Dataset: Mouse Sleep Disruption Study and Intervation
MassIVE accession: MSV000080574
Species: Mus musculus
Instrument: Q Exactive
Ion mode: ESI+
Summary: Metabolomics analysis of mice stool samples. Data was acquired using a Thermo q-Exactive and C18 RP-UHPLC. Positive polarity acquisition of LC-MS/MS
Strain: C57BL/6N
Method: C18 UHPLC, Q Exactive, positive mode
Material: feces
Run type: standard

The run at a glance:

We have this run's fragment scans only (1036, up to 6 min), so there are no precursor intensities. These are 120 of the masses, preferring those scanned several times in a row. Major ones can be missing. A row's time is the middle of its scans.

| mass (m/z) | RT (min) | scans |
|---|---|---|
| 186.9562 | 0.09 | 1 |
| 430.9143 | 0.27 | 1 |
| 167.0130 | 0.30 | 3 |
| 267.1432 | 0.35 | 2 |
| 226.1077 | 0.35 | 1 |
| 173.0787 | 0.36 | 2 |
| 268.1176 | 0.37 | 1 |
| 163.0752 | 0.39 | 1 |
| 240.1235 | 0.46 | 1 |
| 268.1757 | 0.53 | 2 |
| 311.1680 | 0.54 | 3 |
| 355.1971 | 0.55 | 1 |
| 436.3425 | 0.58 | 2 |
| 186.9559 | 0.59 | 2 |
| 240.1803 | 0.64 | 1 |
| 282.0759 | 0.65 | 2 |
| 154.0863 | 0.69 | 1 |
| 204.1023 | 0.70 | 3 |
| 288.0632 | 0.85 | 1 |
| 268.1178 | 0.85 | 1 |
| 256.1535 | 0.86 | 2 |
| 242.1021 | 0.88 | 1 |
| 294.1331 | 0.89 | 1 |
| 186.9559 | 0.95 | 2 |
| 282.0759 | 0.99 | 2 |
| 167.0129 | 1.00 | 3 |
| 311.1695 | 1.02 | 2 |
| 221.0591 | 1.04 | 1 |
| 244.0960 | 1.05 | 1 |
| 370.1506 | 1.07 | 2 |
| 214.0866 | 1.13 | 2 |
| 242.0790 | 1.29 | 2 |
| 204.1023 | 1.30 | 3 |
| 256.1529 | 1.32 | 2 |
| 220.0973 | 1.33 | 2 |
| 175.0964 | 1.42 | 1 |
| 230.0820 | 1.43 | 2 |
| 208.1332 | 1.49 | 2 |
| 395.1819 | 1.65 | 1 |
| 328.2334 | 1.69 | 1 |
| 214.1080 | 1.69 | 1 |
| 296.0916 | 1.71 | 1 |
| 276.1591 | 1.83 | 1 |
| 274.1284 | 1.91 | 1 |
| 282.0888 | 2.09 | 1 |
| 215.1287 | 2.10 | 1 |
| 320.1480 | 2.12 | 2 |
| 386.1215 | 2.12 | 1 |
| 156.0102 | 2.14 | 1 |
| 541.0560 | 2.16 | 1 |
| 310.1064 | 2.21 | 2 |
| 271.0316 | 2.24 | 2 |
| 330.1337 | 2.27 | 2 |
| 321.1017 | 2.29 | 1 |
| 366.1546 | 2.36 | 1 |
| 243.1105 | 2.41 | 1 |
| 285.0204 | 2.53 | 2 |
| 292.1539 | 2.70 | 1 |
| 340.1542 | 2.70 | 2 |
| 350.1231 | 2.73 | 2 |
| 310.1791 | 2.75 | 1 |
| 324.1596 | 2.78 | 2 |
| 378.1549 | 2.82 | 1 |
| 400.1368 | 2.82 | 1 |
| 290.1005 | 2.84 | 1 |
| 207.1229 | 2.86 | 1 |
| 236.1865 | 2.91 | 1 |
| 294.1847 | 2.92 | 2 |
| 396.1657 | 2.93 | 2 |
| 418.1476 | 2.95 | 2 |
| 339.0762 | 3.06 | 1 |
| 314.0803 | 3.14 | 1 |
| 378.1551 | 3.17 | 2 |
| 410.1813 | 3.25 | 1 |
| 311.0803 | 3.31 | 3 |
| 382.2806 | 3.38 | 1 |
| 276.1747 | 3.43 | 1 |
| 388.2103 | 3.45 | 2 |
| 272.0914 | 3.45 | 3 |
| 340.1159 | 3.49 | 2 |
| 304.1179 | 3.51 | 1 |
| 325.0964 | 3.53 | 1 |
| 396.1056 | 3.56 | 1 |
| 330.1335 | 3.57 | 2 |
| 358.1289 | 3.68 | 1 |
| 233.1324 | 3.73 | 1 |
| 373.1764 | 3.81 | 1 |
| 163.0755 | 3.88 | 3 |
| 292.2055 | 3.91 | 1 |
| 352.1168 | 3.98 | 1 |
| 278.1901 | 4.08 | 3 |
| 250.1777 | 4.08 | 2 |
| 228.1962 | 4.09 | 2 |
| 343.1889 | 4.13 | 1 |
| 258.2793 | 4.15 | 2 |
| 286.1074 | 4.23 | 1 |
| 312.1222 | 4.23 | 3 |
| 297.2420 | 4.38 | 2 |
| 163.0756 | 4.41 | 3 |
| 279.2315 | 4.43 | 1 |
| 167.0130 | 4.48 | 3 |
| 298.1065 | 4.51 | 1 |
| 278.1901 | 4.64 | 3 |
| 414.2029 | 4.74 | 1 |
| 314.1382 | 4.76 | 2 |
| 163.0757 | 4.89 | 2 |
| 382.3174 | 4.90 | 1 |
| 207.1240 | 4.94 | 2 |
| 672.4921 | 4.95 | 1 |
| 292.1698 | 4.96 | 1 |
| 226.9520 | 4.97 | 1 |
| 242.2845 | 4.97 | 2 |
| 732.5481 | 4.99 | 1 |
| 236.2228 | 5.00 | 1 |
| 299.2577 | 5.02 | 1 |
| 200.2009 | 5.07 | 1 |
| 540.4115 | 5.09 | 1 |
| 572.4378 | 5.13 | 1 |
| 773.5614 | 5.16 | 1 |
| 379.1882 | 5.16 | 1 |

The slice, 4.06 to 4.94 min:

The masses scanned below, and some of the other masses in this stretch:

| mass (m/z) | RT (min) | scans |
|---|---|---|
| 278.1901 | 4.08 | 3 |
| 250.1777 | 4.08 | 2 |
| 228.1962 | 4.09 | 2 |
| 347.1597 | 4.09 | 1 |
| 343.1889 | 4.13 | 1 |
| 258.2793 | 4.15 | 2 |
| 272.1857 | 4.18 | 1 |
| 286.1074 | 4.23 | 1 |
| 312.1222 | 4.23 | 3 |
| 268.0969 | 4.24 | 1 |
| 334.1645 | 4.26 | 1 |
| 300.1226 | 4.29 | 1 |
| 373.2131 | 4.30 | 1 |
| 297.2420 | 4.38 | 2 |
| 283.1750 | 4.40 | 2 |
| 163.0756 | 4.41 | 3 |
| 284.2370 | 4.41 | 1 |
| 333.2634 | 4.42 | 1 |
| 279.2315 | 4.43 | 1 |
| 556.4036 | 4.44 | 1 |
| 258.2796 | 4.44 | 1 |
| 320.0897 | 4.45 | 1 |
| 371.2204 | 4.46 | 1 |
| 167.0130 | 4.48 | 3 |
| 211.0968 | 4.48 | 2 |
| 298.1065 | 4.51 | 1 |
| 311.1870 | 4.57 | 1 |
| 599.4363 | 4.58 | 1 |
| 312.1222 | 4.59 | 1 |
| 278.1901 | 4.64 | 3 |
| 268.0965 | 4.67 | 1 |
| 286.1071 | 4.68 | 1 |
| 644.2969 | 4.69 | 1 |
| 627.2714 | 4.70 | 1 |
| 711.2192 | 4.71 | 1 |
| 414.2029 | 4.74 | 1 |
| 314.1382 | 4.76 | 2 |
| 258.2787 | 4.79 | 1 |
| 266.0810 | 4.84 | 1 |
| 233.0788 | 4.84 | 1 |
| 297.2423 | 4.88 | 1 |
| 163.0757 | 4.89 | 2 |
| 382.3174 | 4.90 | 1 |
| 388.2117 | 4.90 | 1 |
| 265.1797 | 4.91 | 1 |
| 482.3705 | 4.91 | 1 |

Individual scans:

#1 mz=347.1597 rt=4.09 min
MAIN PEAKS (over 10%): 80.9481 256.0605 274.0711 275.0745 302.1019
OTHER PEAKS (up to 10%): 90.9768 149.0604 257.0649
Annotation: Best ion formula, uncertain: C18H23N2O5+. This ion alone may not settle the call.
Assigned peaks:
274.0711 C14H12NO5+ (loss of C4H11N)
302.1019 C16H16NO5+ (loss of C2H7N)

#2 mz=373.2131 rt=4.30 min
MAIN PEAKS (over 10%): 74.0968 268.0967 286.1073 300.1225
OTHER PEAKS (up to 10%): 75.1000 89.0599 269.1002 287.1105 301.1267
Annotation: Small ions: 74.0968 C4H12N+. Candidate ion formulas, none certain: C21H29N2O4+, score 0.09. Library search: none.

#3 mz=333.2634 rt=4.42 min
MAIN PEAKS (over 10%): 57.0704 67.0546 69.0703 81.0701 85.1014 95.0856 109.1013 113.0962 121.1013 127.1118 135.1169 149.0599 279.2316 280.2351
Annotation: Tentatively 9,10,11-trihydroxyoctadecanoic acid, CCCCCCCC(O)C(O)C(O)CCCCCCCC(=O)O or a related isomer (C18H36O5, [M+H]+). Class: Fatty Acyls.
Assigned peaks:
57.0704 C4H9+
67.0546 C5H7+
69.0703 C5H9+
81.0701 C6H9+
85.1014 C6H13+
95.0856 C7H11+
109.1013 C8H13+
113.0962 C7H13O+
121.1013 C9H13+
127.1118 C8H15O+
135.1169 C10H15+
279.2316 C18H31O2+ (loss of 3 H2O)
Ranked candidates for C18H36O5 [M+H]+:
9,10,11-trihydroxyoctadecanoic acid, CCCCCCCC(O)C(O)C(O)CCCCCCCC(=O)O (0.12)
Isophloionolic acid, O=C(O)CCCCCCCC(O)C(O)CCCCCCCCO (0.05)
9,10,12-trihydroxyoctadecanoic acid, CCCCCCC(O)CC(O)C(O)CCCCCCCC(=O)O (0.03)
none of these (0.80)

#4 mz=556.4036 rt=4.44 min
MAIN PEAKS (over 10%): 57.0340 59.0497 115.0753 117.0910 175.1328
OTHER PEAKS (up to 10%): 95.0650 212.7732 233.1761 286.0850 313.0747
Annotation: Likely formula C27H54O10 ([M+NH4]+, ion C27H58NO10+). Class: Organooxygen compounds. A better scan would help confirm this.
Assigned peaks:
57.0340 C3H5O+
59.0497 C3H7O+
115.0753 C6H11O2+
117.0910 C6H13O2+
175.1328 C9H19O3+
Ranked candidates for C27H54O10 [M+NH4]+:
CC(O)COC(C)COC(C)COC(C)COC(C)COC(C)COC(C)COC(C)COCC1CO1 (in silico) (0.09)
CC(CO)OCC(C)OCC(C)OCC(C)OCC(C)OCC(C)OCC(C)OCC(C)OCC1CO1 (in silico) (0.03)
none of these (0.88)

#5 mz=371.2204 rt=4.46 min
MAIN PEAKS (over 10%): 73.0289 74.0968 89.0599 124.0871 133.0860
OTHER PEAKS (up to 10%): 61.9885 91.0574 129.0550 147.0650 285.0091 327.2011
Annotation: Appears at about the same time as scan 3, and together they fit one molecule, C18H36O5, as [M+H]+ there and [M+K]+ here. The ion is then C18H36KO5+.
Assigned peaks:
73.0289 C3H5O2+
129.0550 C6H9O3+
147.0650 C6H11O4+

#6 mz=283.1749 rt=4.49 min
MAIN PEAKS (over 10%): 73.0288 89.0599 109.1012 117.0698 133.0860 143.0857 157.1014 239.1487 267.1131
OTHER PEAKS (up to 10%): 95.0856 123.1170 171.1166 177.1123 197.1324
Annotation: Likely formula C12H26O7 ([M+H]+, ion C12H27O7+). Class: Organooxygen compounds.
Assigned peaks:
73.0288 C3H5O2+
89.0599 C4H9O2+
95.0856 C7H11+
109.1012 C8H13+
117.0698 C9H9+
123.1170 C9H15+
133.0860 C6H13O3+
143.0857 C11H11+
177.1123 C8H17O4+
239.1487 C10H23O6+ (loss of C2H4O)
Ranked candidates for C12H26O7 [M+H]+:
Hexaethylene glycol, OCCOCCOCCOCCOCCOCCO (0.43)
none of these (0.57)

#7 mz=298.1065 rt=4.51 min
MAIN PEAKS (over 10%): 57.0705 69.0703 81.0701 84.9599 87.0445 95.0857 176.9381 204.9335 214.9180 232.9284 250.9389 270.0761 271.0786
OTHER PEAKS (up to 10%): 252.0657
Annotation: Likely formula C17H15NO4 ([M+H]+, ion C17H16NO4+). Some main peaks are unassigned, so the spectrum may be mixed.

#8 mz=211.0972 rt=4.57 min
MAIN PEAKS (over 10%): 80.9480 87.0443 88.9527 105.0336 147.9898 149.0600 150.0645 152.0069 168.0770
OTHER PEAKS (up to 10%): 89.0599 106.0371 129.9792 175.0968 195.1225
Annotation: [M+H]+ of C11H14O4, probably 2-(2-Hydroxyethoxy)ethyl benzoate, O=C(OCCOCCO)c1ccccc1. Class: Benzene and substituted derivatives.
Assigned peaks:
87.0443 C4H7O2+
89.0599 C4H9O2+
105.0336 C7H5O+ benzoyl
149.0600 C9H9O2+ (loss of C2H6O2)
Ranked candidates for C11H14O4 [M+H]+:
2-(2-Hydroxyethoxy)ethyl benzoate, O=C(OCCOCCO)c1ccccc1 (0.72)
none of these (0.28)

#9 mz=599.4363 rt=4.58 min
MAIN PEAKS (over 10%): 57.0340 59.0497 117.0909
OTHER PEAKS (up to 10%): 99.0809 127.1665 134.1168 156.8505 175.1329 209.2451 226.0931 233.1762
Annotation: Neutral formula C30H62O11 ([M+H]+); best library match PPG (10), SMILES C(C)(COC(C)COC(C)COC(C)COC(C)CO)OCC(C)OCC(C)OCC(C)OCC(C)OCC(C)O. Belongs to Organic oxygen compounds / Organooxygen compounds.
Assigned peaks:
57.0340 C3H5O+
59.0497 C3H7O+
99.0809 C6H11O+
117.0909 C6H13O2+
175.1329 C9H19O3+
233.1762 C12H25O4+

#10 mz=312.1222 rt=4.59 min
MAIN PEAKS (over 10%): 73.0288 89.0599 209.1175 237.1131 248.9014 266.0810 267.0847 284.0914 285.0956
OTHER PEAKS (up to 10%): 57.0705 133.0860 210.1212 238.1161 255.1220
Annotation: Likely formula C18H17NO4 ([M+H]+, ion C18H18NO4+).
Assigned peaks:
57.0705 C4H9+
73.0288 C3H5O2+
266.0810 C16H12NO3+ (loss of C2H6O)
284.0914 C16H14NO4+ (loss of C2H4)

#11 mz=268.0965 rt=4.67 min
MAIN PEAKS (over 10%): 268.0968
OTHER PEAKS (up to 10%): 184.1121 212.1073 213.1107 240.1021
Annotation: Composition C16H14NO3+; not identified further. Class: Coumarins and derivatives. May be an in-source fragment.
Assigned peaks:
184.1121 C13H14N+ (loss of C3O3)
212.1073 C14H14NO+ (loss of C2O2)
240.1021 C15H14NO2+ (loss of CO)
268.0968 C16H14NO3+ precursor

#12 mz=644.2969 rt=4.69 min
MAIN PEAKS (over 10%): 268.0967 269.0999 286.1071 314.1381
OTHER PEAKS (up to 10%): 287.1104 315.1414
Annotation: [2M+NH4]+ of C18H19NO4, probably Coumarin 314, CCOC(=O)c1cc2cc3c4c(c2oc1=O)CCCN4CCC3. Class: Coumarins and derivatives. This ion alone may not settle the call.
Assigned peaks:
268.0967 C16H14NO3+
286.1071 C16H16NO4+
314.1381 C18H20NO4+

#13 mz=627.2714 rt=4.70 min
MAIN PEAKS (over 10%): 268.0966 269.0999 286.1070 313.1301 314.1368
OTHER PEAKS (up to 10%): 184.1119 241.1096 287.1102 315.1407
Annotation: Elutes with scan 12, and together they fit one molecule, C18H19NO4, as [2M+NH4]+ there and [2M+H]+ here. That would make the ion C36H39N2O8+.
Assigned peaks:
268.0966 C16H14NO3+
286.1070 C16H16NO4+
313.1301 C15H21O7+

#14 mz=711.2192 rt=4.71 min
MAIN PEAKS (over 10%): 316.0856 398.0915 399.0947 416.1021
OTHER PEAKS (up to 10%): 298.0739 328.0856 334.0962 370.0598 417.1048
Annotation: Candidate ion formulas, none certain: C26H39N4O19+, score 0.12. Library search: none.

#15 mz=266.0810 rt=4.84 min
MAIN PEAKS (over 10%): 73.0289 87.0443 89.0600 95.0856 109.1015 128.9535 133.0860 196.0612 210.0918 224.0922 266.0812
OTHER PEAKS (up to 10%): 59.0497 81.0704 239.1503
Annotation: Small ions: 109.1015 C8H13+, 95.0856 C7H11+, 89.0600 C4H9O2+, 87.0443 C4H7O2+, 81.0704 C6H9+, 73.0289 C3H5O2+, 59.0497 C3H7O+. Possible markers: 89.0600 (polyethylene glycol unit). No confident formula. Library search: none.

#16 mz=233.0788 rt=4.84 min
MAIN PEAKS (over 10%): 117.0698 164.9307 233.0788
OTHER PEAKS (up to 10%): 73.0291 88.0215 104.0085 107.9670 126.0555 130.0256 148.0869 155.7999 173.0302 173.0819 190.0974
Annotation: Best ion formula, uncertain: C11H14NaO4+. This ion alone may not settle the call.

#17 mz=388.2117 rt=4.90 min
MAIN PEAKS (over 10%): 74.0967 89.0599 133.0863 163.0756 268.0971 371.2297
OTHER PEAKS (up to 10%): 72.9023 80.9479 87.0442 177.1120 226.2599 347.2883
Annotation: Best ion formula, uncertain: C22H30NO5+.
Assigned peaks:
74.0967 C4H12N+
87.0442 C4H7O2+
163.0756 C10H11O2+

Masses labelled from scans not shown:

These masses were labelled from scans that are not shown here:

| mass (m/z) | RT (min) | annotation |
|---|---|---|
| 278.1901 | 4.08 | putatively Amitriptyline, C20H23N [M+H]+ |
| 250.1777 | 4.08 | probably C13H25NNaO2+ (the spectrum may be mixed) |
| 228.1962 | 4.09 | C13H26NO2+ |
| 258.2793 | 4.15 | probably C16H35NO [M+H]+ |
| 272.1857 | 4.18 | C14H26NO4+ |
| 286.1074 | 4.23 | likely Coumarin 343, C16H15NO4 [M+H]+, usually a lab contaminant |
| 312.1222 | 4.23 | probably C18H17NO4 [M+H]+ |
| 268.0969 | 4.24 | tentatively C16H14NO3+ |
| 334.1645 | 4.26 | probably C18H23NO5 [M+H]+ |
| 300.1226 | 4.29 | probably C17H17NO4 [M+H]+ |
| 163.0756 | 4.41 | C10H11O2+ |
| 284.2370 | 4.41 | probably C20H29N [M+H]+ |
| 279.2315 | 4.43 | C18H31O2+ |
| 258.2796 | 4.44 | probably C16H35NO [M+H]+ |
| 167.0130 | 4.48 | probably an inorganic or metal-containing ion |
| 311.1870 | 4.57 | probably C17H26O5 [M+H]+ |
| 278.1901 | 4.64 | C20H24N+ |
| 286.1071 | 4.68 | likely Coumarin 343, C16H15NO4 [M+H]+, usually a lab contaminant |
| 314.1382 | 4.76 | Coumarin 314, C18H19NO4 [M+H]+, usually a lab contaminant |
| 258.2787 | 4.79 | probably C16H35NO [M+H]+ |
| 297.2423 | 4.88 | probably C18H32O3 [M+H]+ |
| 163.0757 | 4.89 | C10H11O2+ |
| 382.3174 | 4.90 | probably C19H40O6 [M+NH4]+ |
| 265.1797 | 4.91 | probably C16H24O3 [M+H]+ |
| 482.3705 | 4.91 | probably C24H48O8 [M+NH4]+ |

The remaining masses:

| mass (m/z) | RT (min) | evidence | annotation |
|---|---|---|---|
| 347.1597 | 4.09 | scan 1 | tentatively C18H23N2O5+ |
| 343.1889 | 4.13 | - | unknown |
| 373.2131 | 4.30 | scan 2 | unknown |
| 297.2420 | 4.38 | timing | probably [M+H-2H2O]+ of the molecule that gives 333.2634 (tentatively 9,10,11-trihydroxyoctadecanoic acid or an isomer) |
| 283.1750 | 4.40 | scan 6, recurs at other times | probably C12H26O7 [M+H]+ (perhaps background, or a peak's tail) |
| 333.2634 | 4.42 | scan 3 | tentatively 9,10,11-trihydroxyoctadecanoic acid or an isomer, C18H36O5 [M+H]+ |
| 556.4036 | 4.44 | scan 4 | probably C27H54O10 [M+NH4]+ |
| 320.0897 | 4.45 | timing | probably [M+Na]+ of the molecule that gives 298.1065 (C17H15NO4) |
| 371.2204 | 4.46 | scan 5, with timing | probably [M+K]+ of the molecule that gives 333.2634 (tentatively 9,10,11-trihydroxyoctadecanoic acid or an isomer) |
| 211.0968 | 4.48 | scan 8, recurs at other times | likely 2-(2-Hydroxyethoxy)ethyl benzoate, C11H14O4 [M+H]+, usually a lab contaminant (perhaps background, or a peak's tail) |
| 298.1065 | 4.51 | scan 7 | probably C17H15NO4 [M+H]+ (the spectrum may be mixed) |
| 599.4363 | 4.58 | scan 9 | putatively PPG (10), C30H62O11 [M+H]+, usually a lab contaminant |
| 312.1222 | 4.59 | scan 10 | probably C18H17NO4 [M+H]+ |
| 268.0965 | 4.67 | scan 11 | C16H14NO3+ |
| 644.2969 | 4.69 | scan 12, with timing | probably [2M+NH4]+ of the molecule that gives 314.1382 (Coumarin 314), usually a lab contaminant |
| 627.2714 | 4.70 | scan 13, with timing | probably [2M+H]+ of the molecule that gives 314.1382 (Coumarin 314), usually a lab contaminant |
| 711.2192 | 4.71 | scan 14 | unknown |
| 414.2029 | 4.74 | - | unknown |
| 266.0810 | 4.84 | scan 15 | unknown |
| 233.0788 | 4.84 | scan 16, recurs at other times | tentatively C11H14NaO4+ (perhaps background, or a peak's tail) |
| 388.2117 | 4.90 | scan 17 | tentatively C22H30NO5+ |

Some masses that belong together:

- At 4.42 min, 3 masses probably come from one molecule, tentatively 9,10,11-trihydroxyoctadecanoic acid or an isomer (C18H36O5): 333.2634 [M+H]+, 371.2204 [M+K]+ and 297.2420 [M+H-2H2O]+.
- At 4.51 min, 2 masses probably come from one molecule, C17H15NO4: 298.1065 [M+H]+ and 320.0897 [M+Na]+.
- At 4.76 min, 3 masses probably come from one molecule, Coumarin 314 (C18H19NO4), usually a lab contaminant: 314.1382 [M+H]+, 627.2714 [2M+H]+ and 644.2969 [2M+NH4]+.